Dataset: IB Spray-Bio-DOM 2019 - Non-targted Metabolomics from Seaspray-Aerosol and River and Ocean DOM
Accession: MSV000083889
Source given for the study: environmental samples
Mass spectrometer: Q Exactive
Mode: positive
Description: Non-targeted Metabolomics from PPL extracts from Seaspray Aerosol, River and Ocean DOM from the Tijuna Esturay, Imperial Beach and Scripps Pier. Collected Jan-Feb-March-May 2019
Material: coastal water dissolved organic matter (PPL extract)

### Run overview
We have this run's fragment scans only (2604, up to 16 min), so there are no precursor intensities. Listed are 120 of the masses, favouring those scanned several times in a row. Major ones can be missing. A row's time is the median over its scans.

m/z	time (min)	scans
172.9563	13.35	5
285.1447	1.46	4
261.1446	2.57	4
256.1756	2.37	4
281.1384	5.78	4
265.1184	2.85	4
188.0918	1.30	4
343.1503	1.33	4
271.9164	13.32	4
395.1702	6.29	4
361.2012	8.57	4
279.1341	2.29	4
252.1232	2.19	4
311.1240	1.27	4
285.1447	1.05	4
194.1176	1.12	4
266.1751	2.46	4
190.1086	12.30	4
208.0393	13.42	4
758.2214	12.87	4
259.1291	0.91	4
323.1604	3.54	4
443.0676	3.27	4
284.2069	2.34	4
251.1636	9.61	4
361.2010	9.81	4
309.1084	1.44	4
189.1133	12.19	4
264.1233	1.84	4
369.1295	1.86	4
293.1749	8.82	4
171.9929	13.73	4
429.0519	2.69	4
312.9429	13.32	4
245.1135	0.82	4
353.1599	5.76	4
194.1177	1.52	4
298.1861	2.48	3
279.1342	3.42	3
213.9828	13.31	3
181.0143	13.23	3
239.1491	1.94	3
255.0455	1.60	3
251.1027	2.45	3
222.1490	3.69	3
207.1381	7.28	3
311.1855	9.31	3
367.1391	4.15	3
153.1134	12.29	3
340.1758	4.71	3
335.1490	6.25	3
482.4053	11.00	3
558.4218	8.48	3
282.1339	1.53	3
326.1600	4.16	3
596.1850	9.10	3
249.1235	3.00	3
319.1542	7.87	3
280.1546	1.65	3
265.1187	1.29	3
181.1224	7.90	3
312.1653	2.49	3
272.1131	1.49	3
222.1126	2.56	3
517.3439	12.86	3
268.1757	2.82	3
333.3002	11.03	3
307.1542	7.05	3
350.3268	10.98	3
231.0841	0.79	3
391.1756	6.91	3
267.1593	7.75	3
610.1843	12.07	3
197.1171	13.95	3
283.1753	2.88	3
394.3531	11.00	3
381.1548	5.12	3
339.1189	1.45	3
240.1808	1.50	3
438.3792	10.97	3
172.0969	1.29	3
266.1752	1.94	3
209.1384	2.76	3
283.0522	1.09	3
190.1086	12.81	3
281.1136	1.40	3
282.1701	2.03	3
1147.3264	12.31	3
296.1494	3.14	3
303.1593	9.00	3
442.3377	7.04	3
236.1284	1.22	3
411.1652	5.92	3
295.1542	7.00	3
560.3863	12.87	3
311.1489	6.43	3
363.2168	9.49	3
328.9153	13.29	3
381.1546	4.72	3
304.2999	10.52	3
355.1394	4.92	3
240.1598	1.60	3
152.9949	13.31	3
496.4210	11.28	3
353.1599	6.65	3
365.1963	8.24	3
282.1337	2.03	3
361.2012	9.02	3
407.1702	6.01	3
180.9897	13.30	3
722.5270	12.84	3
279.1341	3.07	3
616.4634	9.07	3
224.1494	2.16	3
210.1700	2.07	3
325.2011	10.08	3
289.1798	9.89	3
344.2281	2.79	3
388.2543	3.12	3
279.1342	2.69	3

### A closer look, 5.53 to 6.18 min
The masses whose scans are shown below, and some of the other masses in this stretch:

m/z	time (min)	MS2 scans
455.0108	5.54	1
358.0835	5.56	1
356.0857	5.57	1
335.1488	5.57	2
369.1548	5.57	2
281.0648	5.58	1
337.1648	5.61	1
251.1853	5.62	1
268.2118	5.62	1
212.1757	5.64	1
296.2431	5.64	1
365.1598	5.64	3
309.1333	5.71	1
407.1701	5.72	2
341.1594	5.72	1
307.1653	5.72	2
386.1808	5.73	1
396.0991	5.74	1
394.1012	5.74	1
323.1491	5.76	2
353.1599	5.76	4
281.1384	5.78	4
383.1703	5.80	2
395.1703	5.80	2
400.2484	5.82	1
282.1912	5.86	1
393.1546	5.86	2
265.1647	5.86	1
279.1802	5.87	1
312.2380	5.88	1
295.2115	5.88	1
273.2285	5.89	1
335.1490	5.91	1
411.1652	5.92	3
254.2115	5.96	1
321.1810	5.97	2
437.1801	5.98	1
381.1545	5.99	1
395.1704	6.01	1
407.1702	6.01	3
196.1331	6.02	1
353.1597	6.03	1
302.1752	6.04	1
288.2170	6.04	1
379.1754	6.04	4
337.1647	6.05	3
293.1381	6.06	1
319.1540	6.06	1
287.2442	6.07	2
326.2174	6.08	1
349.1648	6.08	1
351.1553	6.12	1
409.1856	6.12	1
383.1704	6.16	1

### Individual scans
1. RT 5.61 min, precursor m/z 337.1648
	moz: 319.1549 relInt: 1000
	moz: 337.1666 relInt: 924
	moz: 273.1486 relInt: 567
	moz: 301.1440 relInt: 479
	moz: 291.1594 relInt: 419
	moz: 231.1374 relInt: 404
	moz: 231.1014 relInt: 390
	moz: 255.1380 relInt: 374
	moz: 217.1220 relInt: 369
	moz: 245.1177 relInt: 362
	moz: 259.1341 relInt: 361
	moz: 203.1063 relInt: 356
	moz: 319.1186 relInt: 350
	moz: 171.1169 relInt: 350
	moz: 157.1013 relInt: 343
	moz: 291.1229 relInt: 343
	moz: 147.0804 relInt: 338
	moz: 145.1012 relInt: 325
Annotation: Likely formula C18H24O6 ([M+H]+, ion C18H25O6+).
Annotated peaks:
337.1666: precursor
319.1549: C18H23O5+ loss of H2O
301.1440: C18H21O4+ loss of 2 H2O
291.1594: C17H23O4+ loss of CH2O2
291.1229: C16H19O5+ loss of C2H6O
273.1486: C17H21O3+ loss of CH2O2 + H2O
255.1380: C17H19O2+
245.1177: C15H17O3+ loss of C3H8O3
231.1374: C15H19O2+
231.1014: C14H15O3+
217.1220: C14H17O2+
203.1063: C13H15O2+
171.1169: C13H15+
157.1013: C12H13+
147.0804: C10H11O+
145.1012: C11H13+

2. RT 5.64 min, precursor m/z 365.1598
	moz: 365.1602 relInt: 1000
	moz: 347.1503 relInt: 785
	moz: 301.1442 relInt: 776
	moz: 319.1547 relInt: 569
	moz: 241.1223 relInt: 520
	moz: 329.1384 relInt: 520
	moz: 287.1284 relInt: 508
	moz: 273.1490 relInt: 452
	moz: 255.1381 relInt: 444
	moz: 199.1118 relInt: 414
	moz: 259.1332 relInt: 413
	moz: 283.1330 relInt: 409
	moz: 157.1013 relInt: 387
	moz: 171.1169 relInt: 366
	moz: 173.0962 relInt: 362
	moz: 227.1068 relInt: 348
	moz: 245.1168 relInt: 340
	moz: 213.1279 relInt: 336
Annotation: Composition C19H25O7+; not identified further.
Annotated peaks:
365.1602: precursor
347.1503: C19H23O6+ loss of H2O
329.1384: C19H21O5+ loss of 2 H2O
319.1547: C18H23O5+ loss of CH2O2
301.1442: C18H21O4+ loss of CH2O2 + H2O
287.1284: C17H19O4+ loss of C2H6O3
283.1330: C18H19O3+
273.1490: C17H21O3+ loss of C2H4O4
259.1332: C16H19O3+
255.1381: C17H19O2+
245.1168: C15H17O3+
241.1223: C16H17O2+
227.1068: C15H15O2+
213.1279: C15H17O+
199.1118: C14H15O+
173.0962: C12H13O+
171.1169: C13H15+
157.1013: C12H13+

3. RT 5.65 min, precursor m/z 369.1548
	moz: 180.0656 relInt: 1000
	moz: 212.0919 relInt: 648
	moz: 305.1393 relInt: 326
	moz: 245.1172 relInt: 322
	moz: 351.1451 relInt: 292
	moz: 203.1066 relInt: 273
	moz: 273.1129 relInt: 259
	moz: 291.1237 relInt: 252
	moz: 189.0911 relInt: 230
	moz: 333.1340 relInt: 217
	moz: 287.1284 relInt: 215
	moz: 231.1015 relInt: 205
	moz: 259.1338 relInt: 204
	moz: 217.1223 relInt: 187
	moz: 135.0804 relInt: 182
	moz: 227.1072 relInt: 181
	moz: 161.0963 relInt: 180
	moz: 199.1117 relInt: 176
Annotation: Likely formula C18H24O8 ([M+H]+, ion C18H25O8+).
Annotated peaks:
351.1451: C18H23O7+ loss of H2O
333.1340: C18H21O6+ loss of 2 H2O
305.1393: C17H21O5+ loss of CH2O2 + H2O
291.1237: C16H19O5+ loss of C2H6O3
287.1284: C17H19O4+
273.1129: C16H17O4+
259.1338: C16H19O3+
245.1172: C15H17O3+
231.1015: C14H15O3+
227.1072: C15H15O2+
217.1223: C14H17O2+
203.1066: C13H15O2+
199.1117: C14H15O+
189.0911: C12H13O2+
161.0963: C11H13O+
135.0804: C9H11O+

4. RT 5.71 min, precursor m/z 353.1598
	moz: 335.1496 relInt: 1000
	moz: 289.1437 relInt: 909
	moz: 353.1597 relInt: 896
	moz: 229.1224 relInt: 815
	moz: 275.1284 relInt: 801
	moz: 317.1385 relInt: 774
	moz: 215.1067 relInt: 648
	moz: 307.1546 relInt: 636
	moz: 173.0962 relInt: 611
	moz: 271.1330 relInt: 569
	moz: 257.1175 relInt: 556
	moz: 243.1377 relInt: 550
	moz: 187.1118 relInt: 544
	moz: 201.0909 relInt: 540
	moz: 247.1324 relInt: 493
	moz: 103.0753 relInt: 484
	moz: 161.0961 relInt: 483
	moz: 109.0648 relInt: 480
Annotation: Likely formula C18H24O7 ([M+H]+, ion C18H25O7+).
Annotated peaks:
353.1597: precursor
335.1496: C18H23O6+ loss of H2O
317.1385: C18H21O5+ loss of 2 H2O
307.1546: C17H23O5+ loss of CH2O2
289.1437: C17H21O4+ loss of CH2O2 + H2O
275.1284: C16H19O4+ loss of C2H6O3
271.1330: C17H19O3+
257.1175: C16H17O3+
247.1324: C15H19O3+
243.1377: C16H19O2+
229.1224: C15H17O2+
215.1067: C14H15O2+
201.0909: C13H13O2+
187.1118: C13H15O+
173.0962: C12H13O+
161.0961: C11H13O+
109.0648: C7H9O+
103.0753: C5H11O2+

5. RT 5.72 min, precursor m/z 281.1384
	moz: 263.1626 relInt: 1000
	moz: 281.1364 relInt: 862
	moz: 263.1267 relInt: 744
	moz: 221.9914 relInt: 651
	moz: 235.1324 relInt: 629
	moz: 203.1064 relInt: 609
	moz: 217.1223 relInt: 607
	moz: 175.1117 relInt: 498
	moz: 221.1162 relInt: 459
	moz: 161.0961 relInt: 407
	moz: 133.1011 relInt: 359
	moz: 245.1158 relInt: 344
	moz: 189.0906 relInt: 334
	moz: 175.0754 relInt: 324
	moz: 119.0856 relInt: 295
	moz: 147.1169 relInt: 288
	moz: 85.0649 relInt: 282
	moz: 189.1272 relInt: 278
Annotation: Precursor loses H2O to 263.1267, CH2O2 to 235.1324, C2H4O2 to 221.1162, CH2O2 + H2O to 217.1223. Fragments with one fitting formula: 147.1169 C11H15+, 133.1011 C10H13+, 119.0856 C9H11+, 85.0649 C5H9O+. No formula scored well. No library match.

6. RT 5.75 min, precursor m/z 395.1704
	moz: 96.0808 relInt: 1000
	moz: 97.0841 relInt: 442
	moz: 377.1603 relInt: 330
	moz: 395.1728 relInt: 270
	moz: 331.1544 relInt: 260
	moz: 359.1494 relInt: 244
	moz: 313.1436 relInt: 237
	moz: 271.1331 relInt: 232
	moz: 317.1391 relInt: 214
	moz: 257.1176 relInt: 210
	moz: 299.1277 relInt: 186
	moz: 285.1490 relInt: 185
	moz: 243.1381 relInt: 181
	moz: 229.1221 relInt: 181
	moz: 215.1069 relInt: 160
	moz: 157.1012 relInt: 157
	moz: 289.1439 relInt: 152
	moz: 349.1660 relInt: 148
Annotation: Likely formula C20H26O8 ([M+H]+, ion C20H27O8+).
Annotated peaks:
395.1728: precursor
377.1603: C20H25O7+ loss of H2O
359.1494: C20H23O6+ loss of 2 H2O
349.1660: C19H25O6+ loss of CH2O2
331.1544: C19H23O5+ loss of CH2O2 + H2O
317.1391: C18H21O5+ loss of C2H6O3
313.1436: C19H21O4+
299.1277: C18H19O4+
289.1439: C17H21O4+
285.1490: C18H21O3+
271.1331: C17H19O3+
257.1176: C16H17O3+
243.1381: C16H19O2+
229.1221: C15H17O2+
215.1069: C14H15O2+
157.1012: C12H13+

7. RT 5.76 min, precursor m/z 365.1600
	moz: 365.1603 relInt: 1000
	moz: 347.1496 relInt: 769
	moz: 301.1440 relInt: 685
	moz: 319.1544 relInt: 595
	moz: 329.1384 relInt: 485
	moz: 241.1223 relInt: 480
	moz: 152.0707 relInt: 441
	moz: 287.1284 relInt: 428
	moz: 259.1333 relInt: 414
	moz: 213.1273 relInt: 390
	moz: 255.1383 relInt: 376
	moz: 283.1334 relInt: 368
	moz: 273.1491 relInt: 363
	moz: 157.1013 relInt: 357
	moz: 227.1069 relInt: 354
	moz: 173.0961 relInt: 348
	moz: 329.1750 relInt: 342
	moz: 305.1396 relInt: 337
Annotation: Composition C19H25O7+; not identified further.
Annotated peaks:
365.1603: precursor
347.1496: C19H23O6+ loss of H2O
329.1384: C19H21O5+ loss of 2 H2O
319.1544: C18H23O5+ loss of CH2O2
305.1396: C17H21O5+ loss of C2H4O2
301.1440: C18H21O4+ loss of CH2O2 + H2O
287.1284: C17H19O4+ loss of C2H6O3
283.1334: C18H19O3+
273.1491: C17H21O3+ loss of C2H4O4
259.1333: C16H19O3+
255.1383: C17H19O2+
241.1223: C16H17O2+
227.1069: C15H15O2+
213.1273: C15H17O+
173.0961: C12H13O+
157.1013: C12H13+

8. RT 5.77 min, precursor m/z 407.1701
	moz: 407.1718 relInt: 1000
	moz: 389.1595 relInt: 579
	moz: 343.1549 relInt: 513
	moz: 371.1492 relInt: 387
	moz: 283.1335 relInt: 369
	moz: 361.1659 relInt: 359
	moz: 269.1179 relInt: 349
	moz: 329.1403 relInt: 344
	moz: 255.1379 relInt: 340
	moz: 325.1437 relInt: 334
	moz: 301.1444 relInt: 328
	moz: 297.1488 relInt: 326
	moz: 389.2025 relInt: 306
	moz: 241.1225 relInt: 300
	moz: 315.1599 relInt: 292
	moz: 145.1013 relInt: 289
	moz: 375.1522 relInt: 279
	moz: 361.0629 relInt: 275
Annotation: Likely formula C21H26O8 ([M+H]+, ion C21H27O8+).
Annotated peaks:
407.1718: precursor
389.1595: C21H25O7+ loss of H2O
371.1492: C21H23O6+ loss of 2 H2O
361.1659: C20H25O6+ loss of CH2O2
343.1549: C20H23O5+ loss of CH2O2 + H2O
325.1437: C20H21O4+
315.1599: C19H23O4+ loss of C2H4O4
301.1444: C18H21O4+
297.1488: C19H21O3+
283.1335: C18H19O3+
269.1179: C17H17O3+
255.1379: C17H19O2+
241.1225: C16H17O2+
145.1013: C11H13+

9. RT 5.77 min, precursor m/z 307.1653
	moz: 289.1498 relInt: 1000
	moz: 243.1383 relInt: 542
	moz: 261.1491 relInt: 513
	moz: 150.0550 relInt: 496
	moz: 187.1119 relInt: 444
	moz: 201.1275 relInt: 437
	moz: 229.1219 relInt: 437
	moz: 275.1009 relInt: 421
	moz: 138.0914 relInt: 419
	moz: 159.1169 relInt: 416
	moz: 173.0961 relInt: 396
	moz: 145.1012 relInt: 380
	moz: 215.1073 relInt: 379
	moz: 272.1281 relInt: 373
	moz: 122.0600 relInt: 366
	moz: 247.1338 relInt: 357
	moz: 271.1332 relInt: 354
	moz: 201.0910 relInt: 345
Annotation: Precursor loses H2O + NH3 to 272.1281. Fragments with one fitting formula: 159.1169 C12H15+, 145.1012 C11H13+, 138.0914 C8H12NO+, 122.0600 C7H8NO+. No formula scored well. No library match.

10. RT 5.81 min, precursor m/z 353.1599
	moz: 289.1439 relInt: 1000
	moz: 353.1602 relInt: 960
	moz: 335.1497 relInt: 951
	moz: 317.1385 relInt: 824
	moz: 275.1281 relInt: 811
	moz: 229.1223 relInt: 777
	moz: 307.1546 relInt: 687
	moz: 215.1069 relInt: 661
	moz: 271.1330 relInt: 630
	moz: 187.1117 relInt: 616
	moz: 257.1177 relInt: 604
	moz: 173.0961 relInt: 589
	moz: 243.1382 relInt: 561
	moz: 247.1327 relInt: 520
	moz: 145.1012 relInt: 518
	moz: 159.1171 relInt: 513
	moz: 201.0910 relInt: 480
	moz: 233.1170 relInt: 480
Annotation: Likely formula C18H24O7 ([M+H]+, ion C18H25O7+).
Annotated peaks:
353.1602: precursor
335.1497: C18H23O6+ loss of H2O
317.1385: C18H21O5+ loss of 2 H2O
307.1546: C17H23O5+ loss of CH2O2
289.1439: C17H21O4+ loss of CH2O2 + H2O
275.1281: C16H19O4+ loss of C2H6O3
271.1330: C17H19O3+
257.1177: C16H17O3+
247.1327: C15H19O3+
243.1382: C16H19O2+
233.1170: C14H17O3+
229.1223: C15H17O2+
215.1069: C14H15O2+
201.0910: C13H13O2+
187.1117: C13H15O+
173.0961: C12H13O+
159.1171: C12H15+
145.1012: C11H13+

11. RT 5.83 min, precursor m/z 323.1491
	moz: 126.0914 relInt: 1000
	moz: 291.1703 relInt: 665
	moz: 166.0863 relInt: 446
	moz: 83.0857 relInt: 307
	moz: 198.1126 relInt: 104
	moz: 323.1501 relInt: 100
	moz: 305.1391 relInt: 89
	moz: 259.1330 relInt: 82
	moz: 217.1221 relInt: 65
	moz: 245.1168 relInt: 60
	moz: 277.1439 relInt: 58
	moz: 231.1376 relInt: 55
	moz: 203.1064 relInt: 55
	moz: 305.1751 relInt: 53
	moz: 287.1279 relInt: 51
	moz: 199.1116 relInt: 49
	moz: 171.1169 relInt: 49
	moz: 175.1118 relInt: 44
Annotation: Likely formula C17H22O6 ([M+H]+, ion C17H23O6+). Much of the strong signal is not assigned to this ion.

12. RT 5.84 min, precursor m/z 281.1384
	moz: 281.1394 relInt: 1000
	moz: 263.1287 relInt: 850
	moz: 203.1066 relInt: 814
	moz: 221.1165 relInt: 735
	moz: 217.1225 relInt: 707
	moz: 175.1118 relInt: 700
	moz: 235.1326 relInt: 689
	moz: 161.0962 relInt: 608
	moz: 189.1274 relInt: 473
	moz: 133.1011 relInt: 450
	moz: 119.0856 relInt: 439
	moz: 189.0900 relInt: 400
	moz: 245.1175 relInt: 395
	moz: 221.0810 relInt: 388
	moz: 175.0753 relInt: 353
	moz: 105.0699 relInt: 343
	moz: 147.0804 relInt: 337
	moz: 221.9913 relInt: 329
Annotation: Composition C15H21O5+; not identified further.
Annotated peaks:
281.1394: precursor
263.1287: C15H19O4+ loss of H2O
245.1175: C15H17O3+ loss of 2 H2O
235.1326: C14H19O3+ loss of CH2O2
221.1165: C13H17O3+ loss of C2H4O2
221.0810: C12H13O4+ loss of C3H8O
217.1225: C14H17O2+ loss of CH2O2 + H2O
203.1066: C13H15O2+ loss of C2H6O3
189.1274: C13H17O+ loss of C2H4O4
175.1118: C12H15O+
175.0753: C11H11O2+
161.0962: C11H13O+
147.0804: C10H11O+
133.1011: C10H13+
119.0856: C9H11+
105.0699: C8H9+

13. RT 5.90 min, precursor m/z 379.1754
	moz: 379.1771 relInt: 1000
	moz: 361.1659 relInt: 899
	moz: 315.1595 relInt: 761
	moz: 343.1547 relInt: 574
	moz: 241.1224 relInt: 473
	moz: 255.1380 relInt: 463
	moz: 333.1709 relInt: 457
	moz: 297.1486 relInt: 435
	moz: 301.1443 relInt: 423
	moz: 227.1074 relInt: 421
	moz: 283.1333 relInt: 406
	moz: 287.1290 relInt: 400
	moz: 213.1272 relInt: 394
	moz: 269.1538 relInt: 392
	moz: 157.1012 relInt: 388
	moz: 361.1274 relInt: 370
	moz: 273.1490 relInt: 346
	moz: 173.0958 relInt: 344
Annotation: Likely formula C20H26O7 ([M+H]+, ion C20H27O7+).
Annotated peaks:
379.1771: precursor
361.1659: C20H25O6+ loss of H2O
343.1547: C20H23O5+ loss of 2 H2O
333.1709: C19H25O5+ loss of CH2O2
315.1595: C19H23O4+ loss of CH2O2 + H2O
301.1443: C18H21O4+ loss of C2H6O3
297.1486: C19H21O3+
287.1290: C17H19O4+ loss of C3H8O3
283.1333: C18H19O3+
273.1490: C17H21O3+
269.1538: C18H21O2+
255.1380: C17H19O2+
241.1224: C16H17O2+
227.1074: C15H15O2+
213.1272: C15H17O+
173.0958: C12H13O+
157.1012: C12H13+

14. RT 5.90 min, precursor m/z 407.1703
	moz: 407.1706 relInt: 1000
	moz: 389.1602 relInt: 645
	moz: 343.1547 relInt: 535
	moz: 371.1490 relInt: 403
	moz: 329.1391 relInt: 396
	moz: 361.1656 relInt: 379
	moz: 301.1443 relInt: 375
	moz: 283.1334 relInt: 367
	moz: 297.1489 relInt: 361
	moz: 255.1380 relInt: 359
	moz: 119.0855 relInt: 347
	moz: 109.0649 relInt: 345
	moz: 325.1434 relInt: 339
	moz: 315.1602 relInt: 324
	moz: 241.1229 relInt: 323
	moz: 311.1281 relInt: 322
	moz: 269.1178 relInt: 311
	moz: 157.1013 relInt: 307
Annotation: Composition C21H27O8+; not identified further.
Annotated peaks:
407.1706: precursor
389.1602: C21H25O7+ loss of H2O
371.1490: C21H23O6+ loss of 2 H2O
361.1656: C20H25O6+ loss of CH2O2
343.1547: C20H23O5+ loss of CH2O2 + H2O
329.1391: C19H21O5+ loss of C2H6O3
325.1434: C20H21O4+
315.1602: C19H23O4+ loss of C2H4O4
311.1281: C19H19O4+
301.1443: C18H21O4+
297.1489: C19H21O3+
283.1334: C18H19O3+
269.1178: C17H17O3+
255.1380: C17H19O2+
241.1229: C16H17O2+
157.1013: C12H13+
119.0855: C9H11+
109.0649: C7H9O+

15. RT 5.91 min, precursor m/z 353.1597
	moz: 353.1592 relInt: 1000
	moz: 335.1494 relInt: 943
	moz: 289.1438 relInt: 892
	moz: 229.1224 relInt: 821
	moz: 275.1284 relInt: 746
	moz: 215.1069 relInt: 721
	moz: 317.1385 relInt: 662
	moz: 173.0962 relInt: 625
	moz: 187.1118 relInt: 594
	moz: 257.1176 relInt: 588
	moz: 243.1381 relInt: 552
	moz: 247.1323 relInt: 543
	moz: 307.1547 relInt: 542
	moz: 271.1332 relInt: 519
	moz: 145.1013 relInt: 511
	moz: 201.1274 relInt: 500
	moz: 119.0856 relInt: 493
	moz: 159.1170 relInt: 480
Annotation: Likely formula C18H24O7 ([M+H]+, ion C18H25O7+).
Annotated peaks:
353.1592: precursor
335.1494: C18H23O6+ loss of H2O
317.1385: C18H21O5+ loss of 2 H2O
307.1547: C17H23O5+ loss of CH2O2
289.1438: C17H21O4+ loss of CH2O2 + H2O
275.1284: C16H19O4+ loss of C2H6O3
271.1332: C17H19O3+
257.1176: C16H17O3+
247.1323: C15H19O3+
243.1381: C16H19O2+
229.1224: C15H17O2+
215.1069: C14H15O2+
201.1274: C14H17O+
187.1118: C13H15O+
173.0962: C12H13O+
159.1170: C12H15+
145.1013: C11H13+
119.0856: C9H11+

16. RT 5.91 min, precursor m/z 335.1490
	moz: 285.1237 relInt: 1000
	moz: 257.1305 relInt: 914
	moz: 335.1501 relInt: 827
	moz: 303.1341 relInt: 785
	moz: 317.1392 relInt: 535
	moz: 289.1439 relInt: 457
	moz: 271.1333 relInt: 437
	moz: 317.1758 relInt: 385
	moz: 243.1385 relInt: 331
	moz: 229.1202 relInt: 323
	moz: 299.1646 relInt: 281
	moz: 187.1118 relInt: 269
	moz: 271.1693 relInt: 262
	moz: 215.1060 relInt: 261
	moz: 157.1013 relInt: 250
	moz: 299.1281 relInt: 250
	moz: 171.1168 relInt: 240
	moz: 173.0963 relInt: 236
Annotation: Likely formula C18H22O6 ([M+H]+, ion C18H23O6+).
Annotated peaks:
335.1501: precursor
317.1392: C18H21O5+ loss of H2O
299.1281: C18H19O4+ loss of 2 H2O
289.1439: C17H21O4+ loss of CH2O2
271.1333: C17H19O3+ loss of CH2O2 + H2O
243.1385: C16H19O2+ loss of C2H4O4
215.1060: C14H15O2+
187.1118: C13H15O+
173.0963: C12H13O+
171.1168: C13H15+
157.1013: C12H13+

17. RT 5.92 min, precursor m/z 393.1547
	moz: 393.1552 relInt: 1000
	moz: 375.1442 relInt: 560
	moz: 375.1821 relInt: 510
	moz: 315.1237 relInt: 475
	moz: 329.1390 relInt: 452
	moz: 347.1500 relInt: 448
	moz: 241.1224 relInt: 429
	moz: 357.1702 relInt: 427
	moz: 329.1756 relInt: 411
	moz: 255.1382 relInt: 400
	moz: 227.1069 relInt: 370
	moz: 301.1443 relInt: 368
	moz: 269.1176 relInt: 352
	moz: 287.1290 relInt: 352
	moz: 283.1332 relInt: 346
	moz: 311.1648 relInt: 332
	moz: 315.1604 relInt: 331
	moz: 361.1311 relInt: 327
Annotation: Likely formula C20H24O8 ([M+H]+, ion C20H25O8+).
Annotated peaks:
393.1552: precursor
375.1442: C20H23O7+ loss of H2O
347.1500: C19H23O6+ loss of CH2O2
329.1390: C19H21O5+ loss of CH2O2 + H2O
315.1604: C19H23O4+ loss of CH2O4
315.1237: C18H19O5+ loss of C2H6O3
301.1443: C18H21O4+ loss of C2H4O4
287.1290: C17H19O4+
283.1332: C18H19O3+
269.1176: C17H17O3+
255.1382: C17H19O2+
241.1224: C16H17O2+
227.1069: C15H15O2+

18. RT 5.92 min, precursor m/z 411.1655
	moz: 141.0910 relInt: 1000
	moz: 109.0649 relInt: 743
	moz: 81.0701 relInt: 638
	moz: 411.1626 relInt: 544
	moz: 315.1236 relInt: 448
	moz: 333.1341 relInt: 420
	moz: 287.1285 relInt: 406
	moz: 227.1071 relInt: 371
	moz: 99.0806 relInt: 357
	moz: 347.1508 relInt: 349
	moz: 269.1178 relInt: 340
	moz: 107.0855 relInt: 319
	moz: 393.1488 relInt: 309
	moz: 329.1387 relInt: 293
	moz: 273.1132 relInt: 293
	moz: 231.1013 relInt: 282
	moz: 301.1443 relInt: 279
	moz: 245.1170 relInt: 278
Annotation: Likely formula C20H26O9 ([M+H]+, ion C20H27O9+).
Annotated peaks:
411.1626: precursor
333.1341: C18H21O6+ loss of C2H6O3
329.1387: C19H21O5+
315.1236: C18H19O5+
301.1443: C18H21O4+
287.1285: C17H19O4+
273.1132: C16H17O4+
269.1178: C17H17O3+
245.1170: C15H17O3+
231.1013: C14H15O3+
227.1071: C15H15O2+
141.0910: C8H13O2+
109.0649: C7H9O+
107.0855: C8H11+
99.0806: C6H11O+
81.0701: C6H9+

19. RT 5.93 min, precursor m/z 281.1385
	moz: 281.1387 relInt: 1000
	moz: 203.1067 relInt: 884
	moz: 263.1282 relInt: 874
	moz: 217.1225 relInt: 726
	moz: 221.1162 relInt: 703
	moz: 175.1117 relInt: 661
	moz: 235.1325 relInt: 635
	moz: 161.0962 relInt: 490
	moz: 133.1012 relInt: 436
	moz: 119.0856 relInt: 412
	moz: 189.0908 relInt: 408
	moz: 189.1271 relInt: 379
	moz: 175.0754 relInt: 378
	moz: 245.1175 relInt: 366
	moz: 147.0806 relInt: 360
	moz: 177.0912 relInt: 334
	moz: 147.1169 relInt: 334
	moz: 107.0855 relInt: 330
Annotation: Composition C15H21O5+; not identified further.
Annotated peaks:
281.1387: precursor
263.1282: C15H19O4+ loss of H2O
245.1175: C15H17O3+ loss of 2 H2O
235.1325: C14H19O3+ loss of CH2O2
217.1225: C14H17O2+ loss of CH2O2 + H2O
203.1067: C13H15O2+ loss of C2H6O3
189.1271: C13H17O+ loss of C2H4O4
189.0908: C12H13O2+ loss of C3H8O3
177.0912: C11H13O2+
175.1117: C12H15O+
175.0754: C11H11O2+
161.0962: C11H13O+
147.1169: C11H15+
147.0806: C10H11O+
133.1012: C10H13+
119.0856: C9H11+
107.0855: C8H11+

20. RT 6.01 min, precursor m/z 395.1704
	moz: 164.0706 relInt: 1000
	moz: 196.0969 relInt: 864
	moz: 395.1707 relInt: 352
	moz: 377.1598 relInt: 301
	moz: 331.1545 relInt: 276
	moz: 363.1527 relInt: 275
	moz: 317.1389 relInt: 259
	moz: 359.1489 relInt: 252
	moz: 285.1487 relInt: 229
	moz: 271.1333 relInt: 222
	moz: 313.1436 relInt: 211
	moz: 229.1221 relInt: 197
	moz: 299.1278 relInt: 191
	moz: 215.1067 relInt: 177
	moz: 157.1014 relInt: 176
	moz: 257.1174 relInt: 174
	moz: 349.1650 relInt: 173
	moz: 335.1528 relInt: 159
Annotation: Likely formula C20H26O8 ([M+H]+, ion C20H27O8+).
Annotated peaks:
395.1707: precursor
377.1598: C20H25O7+ loss of H2O
359.1489: C20H23O6+ loss of 2 H2O
349.1650: C19H25O6+ loss of CH2O2
331.1545: C19H23O5+ loss of CH2O2 + H2O
317.1389: C18H21O5+ loss of C2H6O3
313.1436: C19H21O4+
299.1278: C18H19O4+
285.1487: C18H21O3+
271.1333: C17H19O3+
257.1174: C16H17O3+
229.1221: C15H17O2+
215.1067: C14H15O2+
157.1014: C12H13+

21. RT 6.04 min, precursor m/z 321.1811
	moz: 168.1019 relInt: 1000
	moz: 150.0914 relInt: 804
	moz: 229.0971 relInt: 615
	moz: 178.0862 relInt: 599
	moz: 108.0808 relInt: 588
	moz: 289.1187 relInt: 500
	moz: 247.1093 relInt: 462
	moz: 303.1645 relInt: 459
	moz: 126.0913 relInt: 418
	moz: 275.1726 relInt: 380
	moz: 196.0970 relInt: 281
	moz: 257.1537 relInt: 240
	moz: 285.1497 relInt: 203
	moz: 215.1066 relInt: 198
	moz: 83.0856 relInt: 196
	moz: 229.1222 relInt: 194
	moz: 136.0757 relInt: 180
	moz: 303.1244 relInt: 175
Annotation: Tentative composition C17H25N2O4+. A better scan would help confirm this.
Annotated peaks:
229.1222: C15H17O2+ loss of C2H8N2O2
215.1066: C14H15O2+
196.0970: C10H14NO3+
178.0862: C10H12NO2+
168.1019: C9H14NO2+
150.0914: C9H12NO+
136.0757: C8H10NO+
126.0913: C7H12NO+
108.0808: C7H10N+
83.0856: C6H11+

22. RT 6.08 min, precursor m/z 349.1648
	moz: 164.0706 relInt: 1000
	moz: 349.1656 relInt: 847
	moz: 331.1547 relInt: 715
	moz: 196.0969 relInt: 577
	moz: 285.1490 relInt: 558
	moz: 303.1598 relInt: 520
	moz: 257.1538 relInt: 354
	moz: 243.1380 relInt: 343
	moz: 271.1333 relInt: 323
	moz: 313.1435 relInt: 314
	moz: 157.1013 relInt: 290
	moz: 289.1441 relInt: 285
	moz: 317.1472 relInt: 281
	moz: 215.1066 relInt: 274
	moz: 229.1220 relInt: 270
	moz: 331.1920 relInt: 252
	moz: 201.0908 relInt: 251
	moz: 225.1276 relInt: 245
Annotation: Likely formula C19H24O6 ([M+H]+, ion C19H25O6+).
Annotated peaks:
349.1656: precursor
331.1547: C19H23O5+ loss of H2O
313.1435: C19H21O4+ loss of 2 H2O
303.1598: C18H23O4+ loss of CH2O2
289.1441: C17H21O4+ loss of C2H4O2
285.1490: C18H21O3+ loss of CH2O2 + H2O
271.1333: C17H19O3+ loss of C2H6O3
257.1538: C17H21O2+ loss of C2H4O4
243.1380: C16H19O2+
229.1220: C15H17O2+
225.1276: C16H17O+
215.1066: C14H15O2+
201.0908: C13H13O2+
157.1013: C12H13+

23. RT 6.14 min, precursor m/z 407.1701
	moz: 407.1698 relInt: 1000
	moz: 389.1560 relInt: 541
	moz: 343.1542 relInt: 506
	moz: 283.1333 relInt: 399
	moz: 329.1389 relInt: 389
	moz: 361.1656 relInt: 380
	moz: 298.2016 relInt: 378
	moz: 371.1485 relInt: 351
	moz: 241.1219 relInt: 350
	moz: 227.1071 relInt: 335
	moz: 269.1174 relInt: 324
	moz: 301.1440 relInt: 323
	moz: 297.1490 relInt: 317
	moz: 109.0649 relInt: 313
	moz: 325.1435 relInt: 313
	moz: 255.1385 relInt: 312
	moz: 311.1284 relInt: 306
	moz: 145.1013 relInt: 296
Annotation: Likely formula C21H26O8 ([M+H]+, ion C21H27O8+).
Annotated peaks:
407.1698: precursor
371.1485: C21H23O6+ loss of 2 H2O
361.1656: C20H25O6+ loss of CH2O2
343.1542: C20H23O5+ loss of CH2O2 + H2O
329.1389: C19H21O5+ loss of C2H6O3
325.1435: C20H21O4+
311.1284: C19H19O4+
301.1440: C18H21O4+
297.1490: C19H21O3+
283.1333: C18H19O3+
269.1174: C17H17O3+
255.1385: C17H19O2+
241.1219: C16H17O2+
227.1071: C15H15O2+
145.1013: C11H13+
109.0649: C7H9O+

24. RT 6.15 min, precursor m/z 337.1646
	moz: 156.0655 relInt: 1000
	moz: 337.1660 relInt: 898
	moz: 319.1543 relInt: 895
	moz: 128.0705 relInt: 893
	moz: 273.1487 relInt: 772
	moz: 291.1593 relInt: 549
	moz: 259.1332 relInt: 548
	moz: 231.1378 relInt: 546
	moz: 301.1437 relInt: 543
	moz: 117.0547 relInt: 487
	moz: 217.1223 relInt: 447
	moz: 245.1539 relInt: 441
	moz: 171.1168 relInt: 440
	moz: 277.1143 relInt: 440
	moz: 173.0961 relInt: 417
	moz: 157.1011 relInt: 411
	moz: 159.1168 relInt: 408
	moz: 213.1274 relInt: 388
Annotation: Likely formula C18H24O6 ([M+H]+, ion C18H25O6+).
Annotated peaks:
337.1660: precursor
319.1543: C18H23O5+ loss of H2O
301.1437: C18H21O4+ loss of 2 H2O
291.1593: C17H23O4+ loss of CH2O2
273.1487: C17H21O3+ loss of CH2O2 + H2O
259.1332: C16H19O3+ loss of C2H6O3
245.1539: C16H21O2+ loss of C2H4O4
231.1378: C15H19O2+
217.1223: C14H17O2+
213.1274: C15H17O+
173.0961: C12H13O+
171.1168: C13H15+
159.1168: C12H15+
157.1011: C12H13+
117.0547: C5H9O3+

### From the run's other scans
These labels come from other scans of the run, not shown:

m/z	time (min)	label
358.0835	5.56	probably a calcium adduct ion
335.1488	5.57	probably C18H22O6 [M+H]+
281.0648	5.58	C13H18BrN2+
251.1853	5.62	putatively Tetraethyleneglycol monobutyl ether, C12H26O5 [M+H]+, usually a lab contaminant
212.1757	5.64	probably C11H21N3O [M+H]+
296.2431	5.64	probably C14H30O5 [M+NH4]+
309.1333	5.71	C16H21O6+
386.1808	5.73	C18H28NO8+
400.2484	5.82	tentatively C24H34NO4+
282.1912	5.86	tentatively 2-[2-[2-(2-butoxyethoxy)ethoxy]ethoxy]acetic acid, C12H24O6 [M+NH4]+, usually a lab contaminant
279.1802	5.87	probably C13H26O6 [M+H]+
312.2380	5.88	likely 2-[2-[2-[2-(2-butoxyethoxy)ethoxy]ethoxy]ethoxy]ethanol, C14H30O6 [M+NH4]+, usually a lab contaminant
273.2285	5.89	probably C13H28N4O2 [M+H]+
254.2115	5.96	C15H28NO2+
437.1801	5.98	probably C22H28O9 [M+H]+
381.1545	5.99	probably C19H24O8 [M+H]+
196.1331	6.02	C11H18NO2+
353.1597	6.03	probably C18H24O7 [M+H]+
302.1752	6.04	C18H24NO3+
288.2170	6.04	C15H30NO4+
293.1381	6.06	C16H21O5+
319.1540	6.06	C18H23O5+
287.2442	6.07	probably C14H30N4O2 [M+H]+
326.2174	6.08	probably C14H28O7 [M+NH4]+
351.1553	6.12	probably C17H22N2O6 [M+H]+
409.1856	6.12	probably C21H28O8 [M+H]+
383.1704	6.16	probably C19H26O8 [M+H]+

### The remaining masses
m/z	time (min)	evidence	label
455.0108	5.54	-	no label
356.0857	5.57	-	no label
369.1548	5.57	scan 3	probably C18H24O8 [M+H]+
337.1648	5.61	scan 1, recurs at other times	probably C18H24O6 [M+H]+ (perhaps background, or a peak's tail)
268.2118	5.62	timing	probably [M+NH4]+ of the molecule that gives 251.1853 (putatively Tetraethyleneglycol monobutyl ether), usually a lab contaminant
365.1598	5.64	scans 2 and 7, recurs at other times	C19H25O7+ (perhaps background, or a peak's tail)
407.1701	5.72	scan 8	probably C21H26O8 [M+H]+
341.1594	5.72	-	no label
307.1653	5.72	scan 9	no label
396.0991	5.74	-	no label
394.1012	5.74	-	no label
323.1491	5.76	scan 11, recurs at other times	probably C17H22O6 [M+H]+ (the spectrum may be mixed) (perhaps background, or a peak's tail)
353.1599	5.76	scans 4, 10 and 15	probably C18H24O7 [M+H]+
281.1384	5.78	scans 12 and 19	C15H21O5+
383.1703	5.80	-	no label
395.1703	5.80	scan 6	probably C20H26O8 [M+H]+
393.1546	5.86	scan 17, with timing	probably [M+H-H2O]+ of the molecule that gives 411.1652 (C20H26O9)
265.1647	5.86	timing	probably [M+H]+ of the molecule that gives 282.1912 (C12H24O6), usually a lab contaminant
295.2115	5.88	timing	probably [M+H]+ of the molecule that gives 312.2380 (C14H30O6), usually a lab contaminant
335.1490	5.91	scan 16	probably C18H22O6 [M+H]+
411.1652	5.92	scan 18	probably C20H26O9 [M+H]+
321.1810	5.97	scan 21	tentatively C17H25N2O4+
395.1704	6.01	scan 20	probably C20H26O8 [M+H]+
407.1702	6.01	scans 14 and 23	probably C21H26O8 [M+H]+
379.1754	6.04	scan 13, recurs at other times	probably C20H26O7 [M+H]+ (perhaps background, or a peak's tail)
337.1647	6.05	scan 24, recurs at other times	probably C18H24O6 [M+H]+ (perhaps background, or a peak's tail)
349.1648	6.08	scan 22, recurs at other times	probably C19H24O6 [M+H]+ (perhaps background, or a peak's tail)

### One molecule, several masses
- At 5.62 min, 2 masses probably come from one molecule, putatively Tetraethyleneglycol monobutyl ether (C12H26O5), usually a lab contaminant: 251.1853 [M+H]+ and 268.2118 [M+NH4]+.
- At 5.86 min, 2 masses probably come from one molecule, tentatively 2-[2-[2-(2-butoxyethoxy)ethoxy]ethoxy]acetic acid (C12H24O6), usually a lab contaminant: 282.1912 [M+NH4]+ and 265.1647 [M+H]+.
- At 5.88 min, 2 masses probably come from one molecule, likely 2-[2-[2-[2-(2-butoxyethoxy)ethoxy]ethoxy]ethoxy]ethanol (C14H30O6), usually a lab contaminant: 312.2380 [M+NH4]+ and 295.2115 [M+H]+.
- At 5.92 min, 2 masses probably come from one molecule, C20H26O9: 411.1652 [M+H]+ and 393.1546 [M+H-H2O]+.